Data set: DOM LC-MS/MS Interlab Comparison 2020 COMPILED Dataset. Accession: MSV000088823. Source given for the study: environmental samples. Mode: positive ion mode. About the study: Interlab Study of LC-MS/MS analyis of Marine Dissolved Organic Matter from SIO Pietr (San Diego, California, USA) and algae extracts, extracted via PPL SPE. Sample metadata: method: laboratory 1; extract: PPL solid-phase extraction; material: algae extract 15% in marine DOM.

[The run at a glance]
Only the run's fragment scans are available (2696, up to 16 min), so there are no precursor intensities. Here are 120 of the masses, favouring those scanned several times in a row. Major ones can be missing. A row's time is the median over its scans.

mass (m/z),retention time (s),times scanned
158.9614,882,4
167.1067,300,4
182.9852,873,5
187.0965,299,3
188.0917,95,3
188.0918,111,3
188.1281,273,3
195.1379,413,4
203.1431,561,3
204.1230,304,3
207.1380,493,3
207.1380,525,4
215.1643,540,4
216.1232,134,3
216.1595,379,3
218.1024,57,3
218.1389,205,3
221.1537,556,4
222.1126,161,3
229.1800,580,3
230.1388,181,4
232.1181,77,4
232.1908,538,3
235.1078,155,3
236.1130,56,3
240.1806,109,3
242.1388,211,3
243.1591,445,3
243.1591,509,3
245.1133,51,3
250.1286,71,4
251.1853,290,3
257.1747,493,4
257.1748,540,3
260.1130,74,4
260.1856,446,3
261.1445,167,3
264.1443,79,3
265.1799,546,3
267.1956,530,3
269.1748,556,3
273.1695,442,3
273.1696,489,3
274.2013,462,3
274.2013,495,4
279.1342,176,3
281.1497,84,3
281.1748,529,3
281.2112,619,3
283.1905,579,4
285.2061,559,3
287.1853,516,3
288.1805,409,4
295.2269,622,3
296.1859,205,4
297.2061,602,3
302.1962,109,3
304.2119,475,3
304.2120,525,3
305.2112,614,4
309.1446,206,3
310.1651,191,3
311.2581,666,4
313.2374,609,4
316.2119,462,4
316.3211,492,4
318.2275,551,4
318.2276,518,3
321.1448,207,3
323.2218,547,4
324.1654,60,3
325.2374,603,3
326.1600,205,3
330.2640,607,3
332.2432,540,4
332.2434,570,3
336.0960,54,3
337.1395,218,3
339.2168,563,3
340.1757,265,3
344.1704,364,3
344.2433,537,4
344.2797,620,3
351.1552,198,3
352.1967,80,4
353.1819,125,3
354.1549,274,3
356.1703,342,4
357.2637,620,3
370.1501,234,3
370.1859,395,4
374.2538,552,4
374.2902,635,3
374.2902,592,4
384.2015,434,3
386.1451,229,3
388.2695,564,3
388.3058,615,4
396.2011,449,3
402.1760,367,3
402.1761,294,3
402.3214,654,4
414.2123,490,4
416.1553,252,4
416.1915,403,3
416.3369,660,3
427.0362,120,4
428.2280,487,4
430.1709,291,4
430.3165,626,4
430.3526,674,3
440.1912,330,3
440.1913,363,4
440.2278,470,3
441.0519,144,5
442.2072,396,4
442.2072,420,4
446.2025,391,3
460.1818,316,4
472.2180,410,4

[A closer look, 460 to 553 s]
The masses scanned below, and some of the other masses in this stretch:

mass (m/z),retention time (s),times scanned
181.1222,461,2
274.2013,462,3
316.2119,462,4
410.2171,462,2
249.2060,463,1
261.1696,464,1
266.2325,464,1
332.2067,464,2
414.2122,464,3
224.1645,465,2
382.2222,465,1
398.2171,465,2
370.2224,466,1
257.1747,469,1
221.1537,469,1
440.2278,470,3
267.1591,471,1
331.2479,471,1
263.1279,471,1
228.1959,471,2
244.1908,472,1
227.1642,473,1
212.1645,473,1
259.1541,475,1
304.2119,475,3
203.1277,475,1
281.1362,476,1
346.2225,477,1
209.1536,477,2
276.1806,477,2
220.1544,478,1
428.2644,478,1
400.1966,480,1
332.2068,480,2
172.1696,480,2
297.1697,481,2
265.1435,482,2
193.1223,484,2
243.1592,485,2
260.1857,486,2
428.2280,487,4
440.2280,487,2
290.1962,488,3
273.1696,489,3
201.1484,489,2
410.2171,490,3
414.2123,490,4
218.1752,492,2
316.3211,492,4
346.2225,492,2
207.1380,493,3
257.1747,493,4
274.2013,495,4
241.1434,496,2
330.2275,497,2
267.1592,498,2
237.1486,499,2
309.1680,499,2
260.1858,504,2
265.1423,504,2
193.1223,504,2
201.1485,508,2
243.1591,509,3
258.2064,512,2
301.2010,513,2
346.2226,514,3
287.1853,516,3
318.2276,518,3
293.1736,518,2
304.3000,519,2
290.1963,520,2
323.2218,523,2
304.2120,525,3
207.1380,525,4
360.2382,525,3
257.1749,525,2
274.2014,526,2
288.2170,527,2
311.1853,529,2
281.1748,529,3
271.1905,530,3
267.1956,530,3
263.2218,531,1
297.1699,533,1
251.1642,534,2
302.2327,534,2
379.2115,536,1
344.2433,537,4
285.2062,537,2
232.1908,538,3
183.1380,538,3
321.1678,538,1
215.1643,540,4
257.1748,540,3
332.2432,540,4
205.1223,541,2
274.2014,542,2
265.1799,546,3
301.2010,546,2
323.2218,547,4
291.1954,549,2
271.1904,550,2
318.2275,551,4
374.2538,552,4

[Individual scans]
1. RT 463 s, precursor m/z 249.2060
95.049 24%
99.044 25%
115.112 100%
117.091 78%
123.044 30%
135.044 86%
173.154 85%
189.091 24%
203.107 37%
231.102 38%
Ion C13H29O4+, likely [M+H]+ of C13H28O4; structure open. Estimated probability 0.91.
Fragment ions:
- m/z 95.049 C6H7O+
- m/z 99.044 C5H7O2+
- m/z 115.112 C7H15O+
- m/z 117.091 C6H13O2+
- m/z 173.154 C10H21O2+

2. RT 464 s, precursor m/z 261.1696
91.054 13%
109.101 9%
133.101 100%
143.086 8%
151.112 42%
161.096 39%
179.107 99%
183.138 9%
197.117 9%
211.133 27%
Ion C13H25O5+, likely [M+H]+ of C13H24O5; structure open. Estimated probability 1.00.
Fragment ions:
- m/z 91.054 C7H7+
- m/z 109.101 C8H13+
- m/z 133.101 C10H13+
- m/z 143.086 C11H11+
- m/z 151.112 C10H15O+
- m/z 161.096 C11H13O+
- m/z 179.107 C11H15O2+
- m/z 183.138 C11H19O2+
- m/z 197.117 C11H17O3+
- m/z 211.133 C12H19O3+

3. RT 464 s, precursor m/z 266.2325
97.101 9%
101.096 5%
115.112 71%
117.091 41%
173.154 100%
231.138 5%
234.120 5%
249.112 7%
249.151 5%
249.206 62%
Comes out with scan 1, and the two masses fit one molecule, C13H28O4, as [M+H]+ there and [M+NH4]+ here. [M+NH4]+ of C13H28O4; best candidate, uncertain: Tri(propylene glycol) butyl ether, CCCCOCC(C)OCC(C)OCC(C)O. Estimated probability 0.69.
Fragment ions:
- m/z 97.101 C7H13+
- m/z 101.096 C6H13O+
- m/z 115.112 C7H15O+
- m/z 117.091 C6H13O2+
- m/z 173.154 C10H21O2+
- m/z 249.206 C13H29O4+
Candidates for C13H28O4 [M+NH4]+, with the chance of each:
- Tri(propylene glycol) butyl ether, CCCCOCC(C)OCC(C)OCC(C)O (0.69)
- 3-[3-(3-butoxypropoxy)propoxy]propan-1-ol, CCCCOCCCOCCCOCCCO (0.08)
- something else (0.23)

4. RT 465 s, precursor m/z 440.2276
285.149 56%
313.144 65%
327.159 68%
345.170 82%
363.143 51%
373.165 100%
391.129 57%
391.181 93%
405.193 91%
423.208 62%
Ion C22H34NO8+, likely [M+NH4]+ of C22H30O8; structure open. Estimated probability 0.99.
Fragment ions:
- m/z 313.144 C19H21O4+
- m/z 327.159 C20H23O4+
- m/z 345.170 C20H25O5+
- m/z 373.165 C21H25O6+

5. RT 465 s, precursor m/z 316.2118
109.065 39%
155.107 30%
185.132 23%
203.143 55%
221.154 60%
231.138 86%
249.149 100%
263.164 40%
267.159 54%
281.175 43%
Ion formula C16H30NO5+; adduct and structure open. Estimated probability 1.00.
Fragment ions:
- m/z 109.065 C7H9O+
- m/z 155.107 C9H15O2+
- m/z 185.132 C14H17+
- m/z 203.143 C14H19O+
- m/z 221.154 C14H21O2+
- m/z 231.138 C15H19O2+
- m/z 249.149 C15H21O3+
- m/z 263.164 C16H23O3+
- m/z 267.159 C15H23O4+
- m/z 281.175 C16H25O4+

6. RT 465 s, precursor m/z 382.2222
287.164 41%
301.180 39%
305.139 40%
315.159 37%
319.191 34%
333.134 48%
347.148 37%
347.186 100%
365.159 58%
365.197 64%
Ion C20H32NO6+, likely [M+NH4]+ of C20H28O6; structure open. Estimated probability 0.96.
Fragment ions:
- m/z 287.164 C18H23O3+
- m/z 301.180 C19H25O3+
- m/z 305.139 C17H21O5+
- m/z 315.159 C19H23O4+
- m/z 319.191 C19H27O4+
- m/z 347.186 C20H27O5+
- m/z 365.197 C20H29O6+

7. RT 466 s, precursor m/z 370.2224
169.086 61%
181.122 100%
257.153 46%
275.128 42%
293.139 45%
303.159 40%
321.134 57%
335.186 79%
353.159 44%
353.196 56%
Ion C19H32NO6+, likely [M+NH4]+ of C19H28O6; structure open. Estimated probability 0.93.
Fragment ions:
- m/z 169.086 C9H13O3+
- m/z 181.122 C11H17O2+
- m/z 257.153 C17H21O2+
- m/z 275.128 C16H19O4+
- m/z 293.139 C16H21O5+
- m/z 303.159 C18H23O4+
- m/z 335.186 C19H27O5+
- m/z 353.196 C19H29O6+

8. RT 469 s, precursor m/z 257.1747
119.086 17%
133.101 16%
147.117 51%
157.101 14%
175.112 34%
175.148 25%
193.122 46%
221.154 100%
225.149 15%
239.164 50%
Ion C14H25O4+, likely [M+H]+ of C14H24O4; structure open. Estimated probability 0.90.
Fragment ions:
- m/z 119.086 C9H11+
- m/z 133.101 C10H13+
- m/z 147.117 C11H15+
- m/z 157.101 C12H13+
- m/z 175.112 C12H15O+
- m/z 175.148 C13H19+
- m/z 193.122 C12H17O2+
- m/z 221.154 C14H21O2+
- m/z 225.149 C13H21O3+
- m/z 239.164 C14H23O3+

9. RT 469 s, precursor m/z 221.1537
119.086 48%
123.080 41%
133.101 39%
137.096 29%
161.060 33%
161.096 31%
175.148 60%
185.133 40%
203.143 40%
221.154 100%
Comes out with scan 8, and together they fit one molecule, C14H24O4, as [M+H]+ there and [M+H-2H2O]+ here. That would make the ion C14H21O2+.
Fragment ions:
- m/z 119.086 C9H11+
- m/z 123.080 C8H11O+
- m/z 133.101 C10H13+
- m/z 137.096 C9H13O+
- m/z 161.096 C11H13O+
- m/z 175.148 C13H19+
- m/z 185.133 C14H17+
- m/z 203.143 C14H19O+
- m/z 221.154 precursor

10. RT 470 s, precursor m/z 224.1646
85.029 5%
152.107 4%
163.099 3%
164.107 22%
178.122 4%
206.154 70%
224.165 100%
Ion formula C13H22NO2+; adduct and structure open. Estimated probability 0.99.
Fragment ions:
- m/z 85.029 C4H5O2+
- m/z 152.107 C9H14NO+
- m/z 164.107 C10H14NO+
- m/z 178.122 C11H16NO+
- m/z 206.154 C13H20NO+
- m/z 224.165 precursor

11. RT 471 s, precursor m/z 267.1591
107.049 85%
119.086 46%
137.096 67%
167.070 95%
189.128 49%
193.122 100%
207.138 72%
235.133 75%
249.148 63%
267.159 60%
Ion formula C15H23O4+; adduct and structure open. Estimated probability 1.00.
Fragment ions:
- m/z 107.049 C7H7O+
- m/z 119.086 C9H11+
- m/z 137.096 C9H13O+
- m/z 167.070 C9H11O3+
- m/z 189.128 C13H17O+
- m/z 193.122 C12H17O2+
- m/z 207.138 C13H19O2+
- m/z 235.133 C14H19O3+
- m/z 249.148 C15H21O3+
- m/z 267.159 precursor

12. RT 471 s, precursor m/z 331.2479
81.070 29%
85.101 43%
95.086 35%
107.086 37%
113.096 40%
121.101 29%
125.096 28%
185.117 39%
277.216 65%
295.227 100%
Ion C18H35O5+, likely [M+H]+ of C18H34O5; structure open. Estimated probability 0.92.
Fragment ions:
- m/z 81.070 C6H9+
- m/z 85.101 C6H13+
- m/z 95.086 C7H11+
- m/z 107.086 C8H11+
- m/z 113.096 C7H13O+
- m/z 121.101 C9H13+
- m/z 125.096 C8H13O+
- m/z 185.117 C10H17O3+
- m/z 277.216 C18H29O2+
- m/z 295.227 C18H31O3+

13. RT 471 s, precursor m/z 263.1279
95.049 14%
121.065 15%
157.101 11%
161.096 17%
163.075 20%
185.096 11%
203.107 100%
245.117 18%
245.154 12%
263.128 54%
Ion formula C15H19O4+; adduct and structure open. Estimated probability 1.00.
Fragment ions:
- m/z 95.049 C6H7O+
- m/z 121.065 C8H9O+
- m/z 157.101 C12H13+
- m/z 161.096 C11H13O+
- m/z 163.075 C10H11O2+
- m/z 185.096 C13H13O+
- m/z 203.107 C13H15O2+
- m/z 245.117 C15H17O3+
- m/z 263.128 precursor

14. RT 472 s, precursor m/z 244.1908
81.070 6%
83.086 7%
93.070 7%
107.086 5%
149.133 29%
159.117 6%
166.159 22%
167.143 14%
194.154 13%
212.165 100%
Ion C13H26NO3+, likely [M+H]+ of C13H25NO3; structure open. Estimated probability 1.00.
Fragment ions:
- m/z 81.070 C6H9+
- m/z 83.086 C6H11+
- m/z 93.070 C7H9+
- m/z 107.086 C8H11+
- m/z 149.133 C11H17+
- m/z 159.117 C12H15+
- m/z 166.159 C11H20N+
- m/z 167.143 C11H19O+
- m/z 194.154 C12H20NO+
- m/z 212.165 C12H22NO2+

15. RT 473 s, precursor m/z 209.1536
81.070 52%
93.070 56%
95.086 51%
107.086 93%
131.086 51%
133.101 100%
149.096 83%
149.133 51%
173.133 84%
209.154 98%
Ion formula C13H21O2+; adduct and structure open. Estimated probability 1.00.
Fragment ions:
- m/z 81.070 C6H9+
- m/z 93.070 C7H9+
- m/z 95.086 C7H11+
- m/z 107.086 C8H11+
- m/z 131.086 C10H11+
- m/z 133.101 C10H13+
- m/z 149.096 C10H13O+
- m/z 149.133 C11H17+
- m/z 173.133 C13H17+
- m/z 209.154 precursor

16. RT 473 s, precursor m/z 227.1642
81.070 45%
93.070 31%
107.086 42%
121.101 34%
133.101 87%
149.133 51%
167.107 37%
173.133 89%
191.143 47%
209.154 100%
Elutes with scan 14, and together they fit one molecule, C13H25NO3, as [M+H]+ there and [M+H-NH3]+ here. That would make the ion C13H23O3+.
Fragment ions:
- m/z 81.070 C6H9+
- m/z 93.070 C7H9+
- m/z 107.086 C8H11+
- m/z 121.101 C9H13+
- m/z 133.101 C10H13+
- m/z 149.133 C11H17+
- m/z 167.107 C10H15O2+
- m/z 173.133 C13H17+
- m/z 191.143 C13H19O+
- m/z 209.154 C13H21O2+

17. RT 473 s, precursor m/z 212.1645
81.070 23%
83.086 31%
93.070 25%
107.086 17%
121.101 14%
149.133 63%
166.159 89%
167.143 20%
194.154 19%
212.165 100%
Ion formula C12H22NO2+; adduct and structure open. Estimated probability 1.00.
Fragment ions:
- m/z 81.070 C6H9+
- m/z 83.086 C6H11+
- m/z 93.070 C7H9+
- m/z 107.086 C8H11+
- m/z 121.101 C9H13+
- m/z 149.133 C11H17+
- m/z 166.159 C11H20N+
- m/z 167.143 C11H19O+
- m/z 194.154 C12H20NO+
- m/z 212.165 precursor

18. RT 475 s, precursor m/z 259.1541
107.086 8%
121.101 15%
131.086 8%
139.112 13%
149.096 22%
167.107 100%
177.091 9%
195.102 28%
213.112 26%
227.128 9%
Tentatively dimethyl 4-oxoundecanedioate, COC(=O)CCCCCCC(=O)CCC(=O)OC or a related isomer (C13H22O5, [M+H]+). Estimated probability 0.51.
Fragment ions:
- m/z 107.086 C8H11+
- m/z 121.101 C9H13+
- m/z 131.086 C10H11+
- m/z 139.112 C9H15O+
- m/z 149.096 C10H13O+
- m/z 167.107 C10H15O2+
- m/z 177.091 C11H13O2+
- m/z 195.102 C11H15O3+
- m/z 213.112 C11H17O4+
- m/z 227.128 C12H19O4+
Candidates for C13H22O5 [M+H]+, with the chance of each:
- dimethyl 4-oxoundecanedioate, COC(=O)CCCCCCC(=O)CCC(=O)OC (0.14)
- something else (0.86)

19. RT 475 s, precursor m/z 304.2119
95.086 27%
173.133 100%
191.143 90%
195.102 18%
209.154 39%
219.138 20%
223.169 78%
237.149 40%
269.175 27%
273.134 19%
Ion C15H30NO5+, likely [M+NH4]+ of C15H26O5; structure open. Estimated probability 0.98.
Fragment ions:
- m/z 95.086 C7H11+
- m/z 173.133 C13H17+
- m/z 191.143 C13H19O+
- m/z 209.154 C13H21O2+
- m/z 219.138 C14H19O2+
- m/z 223.169 C14H23O2+
- m/z 237.149 C14H21O3+
- m/z 269.175 C15H25O4+

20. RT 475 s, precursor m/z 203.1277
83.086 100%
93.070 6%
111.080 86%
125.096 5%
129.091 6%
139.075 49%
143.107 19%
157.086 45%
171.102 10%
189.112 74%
Ion C10H19O4+, likely [M+H]+ of C10H18O4; structure open. Estimated probability 0.99.
Fragment ions:
- m/z 83.086 C6H11+
- m/z 93.070 C7H9+
- m/z 111.080 C7H11O+
- m/z 125.096 C8H13O+
- m/z 129.091 C7H13O2+
- m/z 139.075 C8H11O2+
- m/z 143.107 C8H15O2+
- m/z 157.086 C8H13O3+
- m/z 171.102 C9H15O3+
- m/z 189.112 C9H17O4+
Candidates for C10H18O4 [M+H]+, with the chance of each:
- 8-ethoxy-8-oxooctanoic acid, CCOC(=O)CCCCCCC(=O)O (0.18)
- Dimethyl suberate, COC(=O)CCCCCCC(=O)OC (0.13)
- Sebacic acid, O=C(O)CCCCCCCCC(=O)O (0.09)
- COC(=O)CCCCCCCC(=O)O (0.08)
- something else (0.52)

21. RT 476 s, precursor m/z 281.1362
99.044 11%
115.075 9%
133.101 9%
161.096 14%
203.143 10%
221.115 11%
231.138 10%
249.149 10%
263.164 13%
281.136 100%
Appears at about the same time as scan 18, and together they fit one molecule, C13H22O5, as [M+H]+ there and [M+Na]+ here. That would make the ion C13H22NaO5+.
Fragment ions:
- m/z 99.044 C5H7O2+
- m/z 115.075 C6H11O2+
- m/z 133.101 C10H13+
- m/z 161.096 C11H13O+
- m/z 221.115 C11H18NaO3+
- m/z 281.136 precursor

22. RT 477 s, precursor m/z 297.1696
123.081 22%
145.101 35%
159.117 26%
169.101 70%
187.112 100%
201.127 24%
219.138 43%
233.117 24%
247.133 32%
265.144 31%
Ion formula C16H25O5+; adduct and structure open. Estimated probability 1.00.
Fragment ions:
- m/z 123.081 C8H11O+
- m/z 145.101 C11H13+
- m/z 159.117 C12H15+
- m/z 169.101 C13H13+
- m/z 187.112 C13H15O+
- m/z 201.127 C14H17O+
- m/z 219.138 C14H19O2+
- m/z 233.117 C14H17O3+
- m/z 247.133 C15H19O3+
- m/z 265.144 C15H21O4+

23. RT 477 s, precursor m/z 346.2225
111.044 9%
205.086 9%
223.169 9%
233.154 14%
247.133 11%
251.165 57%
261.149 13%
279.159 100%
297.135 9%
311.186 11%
Ion C17H32NO6+, likely [M+NH4]+ of C17H28O6; structure open. Estimated probability 0.99.
Fragment ions:
- m/z 111.044 C6H7O2+
- m/z 223.169 C14H23O2+
- m/z 233.154 C15H21O2+
- m/z 247.133 C15H19O3+
- m/z 251.165 C15H23O3+
- m/z 261.149 C16H21O3+
- m/z 279.159 C16H23O4+
- m/z 311.186 C17H27O5+

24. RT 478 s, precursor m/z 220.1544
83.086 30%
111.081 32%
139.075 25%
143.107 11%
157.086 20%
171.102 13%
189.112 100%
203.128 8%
Elutes with scan 20, and together they fit one molecule, C10H18O4, as [M+H]+ there and [M+NH4]+ here. So this ion is probably C10H22NO4+.
Fragment ions:
- m/z 83.086 C6H11+
- m/z 111.081 C7H11O+
- m/z 139.075 C8H11O2+
- m/z 143.107 C8H15O2+
- m/z 157.086 C8H13O3+
- m/z 171.102 C9H15O3+
- m/z 189.112 C9H17O4+
- m/z 203.128 C10H19O4+
Candidates for C10H18O4 [M+NH4]+, with the chance of each:
- Dimethyl suberate, COC(=O)CCCCCCC(=O)OC (0.43)
- COC(=O)CCCCCCCC(=O)O (0.04)
- Sebacic acid, O=C(O)CCCCCCCCC(=O)O (0.03)
- something else (0.50)

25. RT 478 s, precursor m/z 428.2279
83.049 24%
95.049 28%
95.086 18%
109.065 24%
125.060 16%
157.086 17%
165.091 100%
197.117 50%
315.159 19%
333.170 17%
Ion C21H34NO8+, likely [M+NH4]+ of C21H30O8; structure open. Estimated probability 0.96.
Fragment ions:
- m/z 83.049 C5H7O+
- m/z 95.049 C6H7O+
- m/z 95.086 C7H11+
- m/z 109.065 C7H9O+
- m/z 125.060 C7H9O2+
- m/z 157.086 C8H13O3+
- m/z 165.091 C10H13O2+
- m/z 197.117 C11H17O3+
- m/z 315.159 C19H23O4+
- m/z 333.170 C19H25O5+

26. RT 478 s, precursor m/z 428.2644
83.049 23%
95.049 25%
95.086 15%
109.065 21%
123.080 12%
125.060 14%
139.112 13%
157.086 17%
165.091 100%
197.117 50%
Ion formula C22H38NO7+; adduct and structure open. Estimated probability 1.00.
Fragment ions:
- m/z 83.049 C5H7O+
- m/z 95.049 C6H7O+
- m/z 95.086 C7H11+
- m/z 109.065 C7H9O+
- m/z 123.080 C8H11O+
- m/z 125.060 C7H9O2+
- m/z 139.112 C9H15O+
- m/z 157.086 C8H13O3+
- m/z 165.091 C10H13O2+
- m/z 197.117 C11H17O3+

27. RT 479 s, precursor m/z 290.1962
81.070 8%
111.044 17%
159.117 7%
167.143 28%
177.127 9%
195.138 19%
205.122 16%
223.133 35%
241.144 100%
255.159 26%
Ion formula C14H28NO5+; adduct and structure open. Estimated probability 1.00.
Fragment ions:
- m/z 81.070 C6H9+
- m/z 111.044 C6H7O2+
- m/z 159.117 C12H15+
- m/z 167.143 C11H19O+
- m/z 177.127 C12H17O+
- m/z 195.138 C12H19O2+
- m/z 205.122 C13H17O2+
- m/z 223.133 C13H19O3+
- m/z 241.144 C13H21O4+
- m/z 255.159 C14H23O4+

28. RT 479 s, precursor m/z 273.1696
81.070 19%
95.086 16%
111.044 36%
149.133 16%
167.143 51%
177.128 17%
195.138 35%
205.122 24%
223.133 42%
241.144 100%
Ion C14H25O5+, likely [M+H]+ of C14H24O5; structure open. Estimated probability 1.00.
Fragment ions:
- m/z 81.070 C6H9+
- m/z 95.086 C7H11+
- m/z 111.044 C6H7O2+
- m/z 149.133 C11H17+
- m/z 167.143 C11H19O+
- m/z 177.128 C12H17O+
- m/z 195.138 C12H19O2+
- m/z 205.122 C13H17O2+
- m/z 223.133 C13H19O3+
- m/z 241.144 C13H21O4+

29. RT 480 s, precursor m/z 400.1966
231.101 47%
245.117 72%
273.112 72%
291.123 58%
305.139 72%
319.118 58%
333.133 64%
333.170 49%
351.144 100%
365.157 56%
Ion C19H30NO8+, likely [M+NH4]+ of C19H26O8; structure open. Estimated probability 0.97.
Fragment ions:
- m/z 273.112 C16H17O4+
- m/z 291.123 C16H19O5+
- m/z 305.139 C17H21O5+
- m/z 319.118 C17H19O6+
- m/z 333.133 C18H21O6+
- m/z 351.144 C18H23O7+

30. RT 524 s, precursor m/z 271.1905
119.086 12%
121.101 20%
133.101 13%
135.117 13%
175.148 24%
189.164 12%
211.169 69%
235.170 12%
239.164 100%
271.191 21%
Ion C15H27O4+, likely [M+H]+ of C15H26O4; structure open. Estimated probability 0.96.
Fragment ions:
- m/z 119.086 C9H11+
- m/z 121.101 C9H13+
- m/z 133.101 C10H13+
- m/z 135.117 C10H15+
- m/z 175.148 C13H19+
- m/z 189.164 C14H21+
- m/z 211.169 C13H23O2+
- m/z 235.170 C15H23O2+
- m/z 239.164 C14H23O3+
- m/z 271.191 precursor

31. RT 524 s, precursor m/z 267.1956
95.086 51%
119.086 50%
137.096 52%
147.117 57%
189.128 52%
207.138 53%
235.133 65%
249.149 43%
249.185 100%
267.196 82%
Ion formula C16H27O3+; adduct and structure open. Estimated probability 0.99.
Fragment ions:
- m/z 95.086 C7H11+
- m/z 119.086 C9H11+
- m/z 137.096 C9H13O+
- m/z 147.117 C11H15+
- m/z 189.128 C13H17O+
- m/z 207.138 C13H19O2+
- m/z 249.185 C16H25O2+
- m/z 267.196 precursor

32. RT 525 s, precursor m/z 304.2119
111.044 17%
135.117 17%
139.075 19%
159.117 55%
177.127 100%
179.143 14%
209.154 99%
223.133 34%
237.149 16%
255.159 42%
Ion C15H30NO5+, likely [M+NH4]+ of C15H26O5; structure open. Estimated probability 0.99.
Fragment ions:
- m/z 111.044 C6H7O2+
- m/z 135.117 C10H15+
- m/z 139.075 C8H11O2+
- m/z 159.117 C12H15+
- m/z 177.127 C12H17O+
- m/z 179.143 C12H19O+
- m/z 209.154 C13H21O2+
- m/z 223.133 C13H19O3+
- m/z 237.149 C14H21O3+
- m/z 255.159 C14H23O4+

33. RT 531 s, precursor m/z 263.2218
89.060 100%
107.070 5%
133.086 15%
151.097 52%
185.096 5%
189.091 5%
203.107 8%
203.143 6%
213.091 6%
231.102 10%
Tentatively 2-[2-(2-octoxyethoxy)ethoxy]ethanol, CCCCCCCCOCCOCCOCCO or a related isomer (C14H30O4, [M+H]+). Estimated probability 0.51.
Fragment ions:
- m/z 107.070 C4H11O3+
- m/z 151.097 C6H15O4+
Candidates for C14H30O4 [M+H]+, with the chance of each:
- 2-[2-(2-octoxyethoxy)ethoxy]ethanol, CCCCCCCCOCCOCCOCCO (0.20)
- something else (0.80)

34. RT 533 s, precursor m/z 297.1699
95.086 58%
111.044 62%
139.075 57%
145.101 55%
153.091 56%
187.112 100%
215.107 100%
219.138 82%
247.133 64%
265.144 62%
Ion C16H25O5+, likely [M+H]+ of C16H24O5; structure open. Estimated probability 0.82.
Fragment ions:
- m/z 95.086 C7H11+
- m/z 111.044 C6H7O2+
- m/z 139.075 C8H11O2+
- m/z 145.101 C11H13+
- m/z 153.091 C9H13O2+
- m/z 187.112 C13H15O+
- m/z 215.107 C14H15O2+
- m/z 219.138 C14H19O2+
- m/z 247.133 C15H19O3+
- m/z 265.144 C15H21O4+

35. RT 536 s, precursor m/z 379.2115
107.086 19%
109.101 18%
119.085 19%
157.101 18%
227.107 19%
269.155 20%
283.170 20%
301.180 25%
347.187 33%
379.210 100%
Ion C21H31O6+, likely [M+H]+ of C21H30O6; structure open. Estimated probability 0.83.
Fragment ions:
- m/z 107.086 C8H11+
- m/z 109.101 C8H13+
- m/z 119.085 C9H11+
- m/z 157.101 C12H13+
- m/z 283.170 C19H23O2+
- m/z 301.180 C19H25O3+
- m/z 347.187 C20H27O5+
- m/z 379.210 precursor

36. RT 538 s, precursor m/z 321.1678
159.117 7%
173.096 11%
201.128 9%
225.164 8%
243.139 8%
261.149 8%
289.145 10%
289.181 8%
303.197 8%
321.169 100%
Tentative composition C16H26NaO5+. Another ion of the same compound would help confirm this. Estimated probability 0.80.
Fragment ions:
- m/z 159.117 C12H15+
- m/z 173.096 C12H13O+
- m/z 201.128 C14H17O+
- m/z 243.139 C16H19O2+
- m/z 261.149 C16H21O3+
- m/z 321.169 precursor

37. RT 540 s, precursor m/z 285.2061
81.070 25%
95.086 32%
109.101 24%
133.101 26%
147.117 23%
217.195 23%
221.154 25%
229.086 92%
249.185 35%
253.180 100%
Ion C16H29O4+, likely [M+H]+ of C16H28O4; structure open. This scan alone may not settle the call. Estimated probability 0.77.
Fragment ions:
- m/z 81.070 C6H9+
- m/z 95.086 C7H11+
- m/z 109.101 C8H13+
- m/z 133.101 C10H13+
- m/z 147.117 C11H15+
- m/z 221.154 C14H21O2+
- m/z 249.185 C16H25O2+
- m/z 253.180 C15H25O3+
Candidates for C16H28O4 [M+H]+, with the chance of each:
- dimethyl tetradec-2-enedioate, COC(=O)C=CCCCCCCCCCCC(=O)OC (0.07)
- something else (0.93)

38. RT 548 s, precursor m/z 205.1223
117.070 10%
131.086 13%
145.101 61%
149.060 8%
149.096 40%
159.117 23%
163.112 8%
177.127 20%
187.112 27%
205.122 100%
Ion formula C13H17O2+; adduct and structure open. Estimated probability 1.00.
Fragment ions:
- m/z 117.070 C9H9+
- m/z 131.086 C10H11+
- m/z 145.101 C11H13+
- m/z 149.060 C9H9O2+
- m/z 149.096 C10H13O+
- m/z 159.117 C12H15+
- m/z 163.112 C11H15O+
- m/z 177.127 C12H17O+
- m/z 187.112 C13H15O+
- m/z 205.122 precursor

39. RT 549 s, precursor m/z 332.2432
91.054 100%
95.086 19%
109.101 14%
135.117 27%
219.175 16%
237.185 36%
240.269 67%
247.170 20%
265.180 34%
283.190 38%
Ion formula C17H34NO5+; adduct and structure open. Estimated probability 0.97.
Fragment ions:
- m/z 91.054 C7H7+
- m/z 95.086 C7H11+
- m/z 109.101 C8H13+
- m/z 135.117 C10H15+
- m/z 219.175 C15H23O+
- m/z 237.185 C15H25O2+
- m/z 247.170 C16H23O2+
- m/z 265.180 C16H25O3+
- m/z 283.190 C16H27O4+

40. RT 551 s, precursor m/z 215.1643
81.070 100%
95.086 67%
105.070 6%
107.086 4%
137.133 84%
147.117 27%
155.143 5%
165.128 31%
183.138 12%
Ion C12H23O3+, likely [M+H]+ of C12H22O3; structure open. Estimated probability 0.97.
Fragment ions:
- m/z 81.070 C6H9+
- m/z 95.086 C7H11+
- m/z 105.070 C8H9+
- m/z 107.086 C8H11+
- m/z 137.133 C10H17+
- m/z 147.117 C11H15+
- m/z 155.143 C10H19O+
- m/z 165.128 C11H17O+
- m/z 183.138 C11H19O2+

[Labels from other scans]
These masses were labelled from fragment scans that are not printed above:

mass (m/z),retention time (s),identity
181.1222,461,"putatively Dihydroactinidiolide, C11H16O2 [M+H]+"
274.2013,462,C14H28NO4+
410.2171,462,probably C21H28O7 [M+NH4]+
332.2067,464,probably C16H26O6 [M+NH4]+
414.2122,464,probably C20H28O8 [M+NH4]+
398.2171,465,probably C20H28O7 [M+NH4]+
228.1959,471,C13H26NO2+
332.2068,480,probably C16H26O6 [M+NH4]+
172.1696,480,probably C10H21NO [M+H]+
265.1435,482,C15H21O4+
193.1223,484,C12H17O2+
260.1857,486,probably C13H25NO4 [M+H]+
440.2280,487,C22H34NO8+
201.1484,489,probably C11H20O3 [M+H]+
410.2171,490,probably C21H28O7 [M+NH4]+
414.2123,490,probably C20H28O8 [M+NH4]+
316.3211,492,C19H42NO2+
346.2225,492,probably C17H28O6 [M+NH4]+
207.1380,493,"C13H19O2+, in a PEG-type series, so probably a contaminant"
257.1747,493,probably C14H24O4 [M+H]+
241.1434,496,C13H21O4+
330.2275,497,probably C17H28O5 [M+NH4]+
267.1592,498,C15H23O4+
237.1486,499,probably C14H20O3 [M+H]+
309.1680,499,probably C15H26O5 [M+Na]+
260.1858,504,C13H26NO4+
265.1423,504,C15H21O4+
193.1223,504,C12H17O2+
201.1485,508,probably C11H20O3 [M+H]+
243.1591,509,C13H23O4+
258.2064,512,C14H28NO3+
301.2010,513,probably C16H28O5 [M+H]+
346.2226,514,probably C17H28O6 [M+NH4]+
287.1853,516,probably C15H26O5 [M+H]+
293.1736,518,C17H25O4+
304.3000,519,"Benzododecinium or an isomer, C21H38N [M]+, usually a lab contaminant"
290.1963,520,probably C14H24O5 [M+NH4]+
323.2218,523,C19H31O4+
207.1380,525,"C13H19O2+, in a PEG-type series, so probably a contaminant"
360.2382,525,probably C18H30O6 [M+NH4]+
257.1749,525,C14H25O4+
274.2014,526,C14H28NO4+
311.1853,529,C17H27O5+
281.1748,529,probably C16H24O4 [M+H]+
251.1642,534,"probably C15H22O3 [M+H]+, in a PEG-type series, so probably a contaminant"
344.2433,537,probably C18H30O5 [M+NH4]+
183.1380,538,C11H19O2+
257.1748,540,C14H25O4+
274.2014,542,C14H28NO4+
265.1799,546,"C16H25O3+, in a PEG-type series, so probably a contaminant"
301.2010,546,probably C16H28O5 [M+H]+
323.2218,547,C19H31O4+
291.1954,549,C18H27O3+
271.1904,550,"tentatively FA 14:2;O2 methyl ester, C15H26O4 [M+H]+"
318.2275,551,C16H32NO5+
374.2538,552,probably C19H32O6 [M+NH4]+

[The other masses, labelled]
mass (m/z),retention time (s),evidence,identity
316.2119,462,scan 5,C16H30NO5+
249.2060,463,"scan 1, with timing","probably [M+H]+ of the molecule that gives 266.2325 (tentatively Tri(propylene glycol) butyl ether), usually a lab contaminant"
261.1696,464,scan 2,probably C13H24O5 [M+H]+
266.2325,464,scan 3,"tentatively Tri(propylene glycol) butyl ether, C13H28O4 [M+NH4]+, usually a lab contaminant"
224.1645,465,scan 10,C13H22NO2+
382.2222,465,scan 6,probably C20H28O6 [M+NH4]+
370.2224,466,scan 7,probably C19H28O6 [M+NH4]+
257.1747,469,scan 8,probably C14H24O4 [M+H]+
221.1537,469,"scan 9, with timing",probably [M+H-2H2O]+ of the molecule that gives 257.1747 (C14H24O4)
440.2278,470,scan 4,probably C22H30O8 [M+NH4]+
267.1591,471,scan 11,C15H23O4+
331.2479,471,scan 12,probably C18H34O5 [M+H]+
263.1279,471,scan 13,C15H19O4+
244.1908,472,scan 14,probably C13H25NO3 [M+H]+
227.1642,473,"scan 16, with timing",probably [M+H-NH3]+ of the molecule that gives 244.1908 (C13H25NO3)
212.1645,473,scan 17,C12H22NO2+
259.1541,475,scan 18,"tentatively dimethyl 4-oxoundecanedioate or an isomer, C13H22O5 [M+H]+"
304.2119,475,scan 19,probably C15H26O5 [M+NH4]+
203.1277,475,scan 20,probably C10H18O4 [M+H]+
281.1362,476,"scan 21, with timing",probably [M+Na]+ of the molecule that gives 259.1541 (tentatively dimethyl 4-oxoundecanedioate or an isomer)
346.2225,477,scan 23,probably C17H28O6 [M+NH4]+
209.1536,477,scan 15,C13H21O2+
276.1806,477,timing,probably [M+NH4]+ of the molecule that gives 259.1541 (tentatively dimethyl 4-oxoundecanedioate or an isomer)
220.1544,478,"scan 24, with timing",probably [M+NH4]+ of the molecule that gives 203.1277 (C10H18O4)
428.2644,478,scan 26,C22H38NO7+
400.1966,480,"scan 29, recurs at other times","probably C19H26O8 [M+NH4]+ (perhaps background, or a peak's tail)"
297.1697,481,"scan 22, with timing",probably [M+H-H2O]+ of the molecule that gives 332.2068 (C16H26O6)
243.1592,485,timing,probably [M+H-NH3]+ of the molecule that gives 260.1857 (C13H25NO4)
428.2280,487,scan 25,probably C21H30O8 [M+NH4]+
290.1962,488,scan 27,C14H28NO5+
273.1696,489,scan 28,probably C14H24O5 [M+H]+
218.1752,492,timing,probably [M+NH4]+ of the molecule that gives 201.1484 (C11H20O3)
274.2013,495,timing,probably [M+NH4]+ of the molecule that gives 257.1747 (C14H24O4)
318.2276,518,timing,probably [M+NH4]+ of the molecule that gives 301.2010 (C16H28O5)
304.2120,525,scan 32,probably C15H26O5 [M+NH4]+
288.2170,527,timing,probably [M+NH4]+ of the molecule that gives 271.1905 (C15H26O4)
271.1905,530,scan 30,probably C15H26O4 [M+H]+
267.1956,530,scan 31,C16H27O3+
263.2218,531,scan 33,"tentatively 2-[2-(2-octoxyethoxy)ethoxy]ethanol or an isomer, C14H30O4 [M+H]+, usually a lab contaminant"
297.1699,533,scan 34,probably C16H24O5 [M+H]+
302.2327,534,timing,probably [M+NH4]+ of the molecule that gives 285.2062 (C16H28O4)
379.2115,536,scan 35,probably C21H30O6 [M+H]+
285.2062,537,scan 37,probably C16H28O4 [M+H]+
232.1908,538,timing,probably [M+NH4]+ of the molecule that gives 215.1643 (C12H22O3)
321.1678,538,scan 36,tentatively C16H26NaO5+
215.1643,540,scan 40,probably C12H22O3 [M+H]+
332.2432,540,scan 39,C17H34NO5+
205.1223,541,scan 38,C13H17O2+

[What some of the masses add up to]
- At 464 s, 2 masses probably come from one molecule, tentatively Tri(propylene glycol) butyl ether (C13H28O4), usually a lab contaminant: 266.2325 [M+NH4]+ and 249.2060 [M+H]+.
- At 469 s, 2 masses probably come from one molecule, C14H24O4: 257.1747 [M+H]+ and 221.1537 [M+H-2H2O]+.
- At 472 s, 2 masses probably come from one molecule, C13H25NO3: 244.1908 [M+H]+ and 227.1642 [M+H-NH3]+.
- At 475 s, 3 masses probably come from one molecule, tentatively dimethyl 4-oxoundecanedioate or an isomer (C13H22O5): 259.1541 [M+H]+, 281.1362 [M+Na]+ and 276.1806 [M+NH4]+.
- At 475 s, 2 masses probably come from one molecule, C10H18O4: 203.1277 [M+H]+ and 220.1544 [M+NH4]+.
- At 480 s, 2 masses probably come from one molecule, C16H26O6: 332.2068 [M+NH4]+ and 297.1697 [M+H-H2O]+.
- At 486 s, 2 masses probably come from one molecule, C13H25NO4: 260.1857 [M+H]+ and 243.1592 [M+H-NH3]+.
- At 489 s, 2 masses probably come from one molecule, C11H20O3: 201.1484 [M+H]+ and 218.1752 [M+NH4]+.
- At 493 s, 2 masses probably come from one molecule, C14H24O4: 257.1747 [M+H]+ and 274.2013 [M+NH4]+.
- At 513 s, 2 masses probably come from one molecule, C16H28O5: 301.2010 [M+H]+ and 318.2276 [M+NH4]+.
- At 530 s, 2 masses probably come from one molecule, C15H26O4: 271.1905 [M+H]+ and 288.2170 [M+NH4]+.
- At 537 s, 2 masses probably come from one molecule, C16H28O4: 285.2062 [M+H]+ and 302.2327 [M+NH4]+.
- At 540 s, 2 masses probably come from one molecule, C12H22O3: 215.1643 [M+H]+ and 232.1908 [M+NH4]+.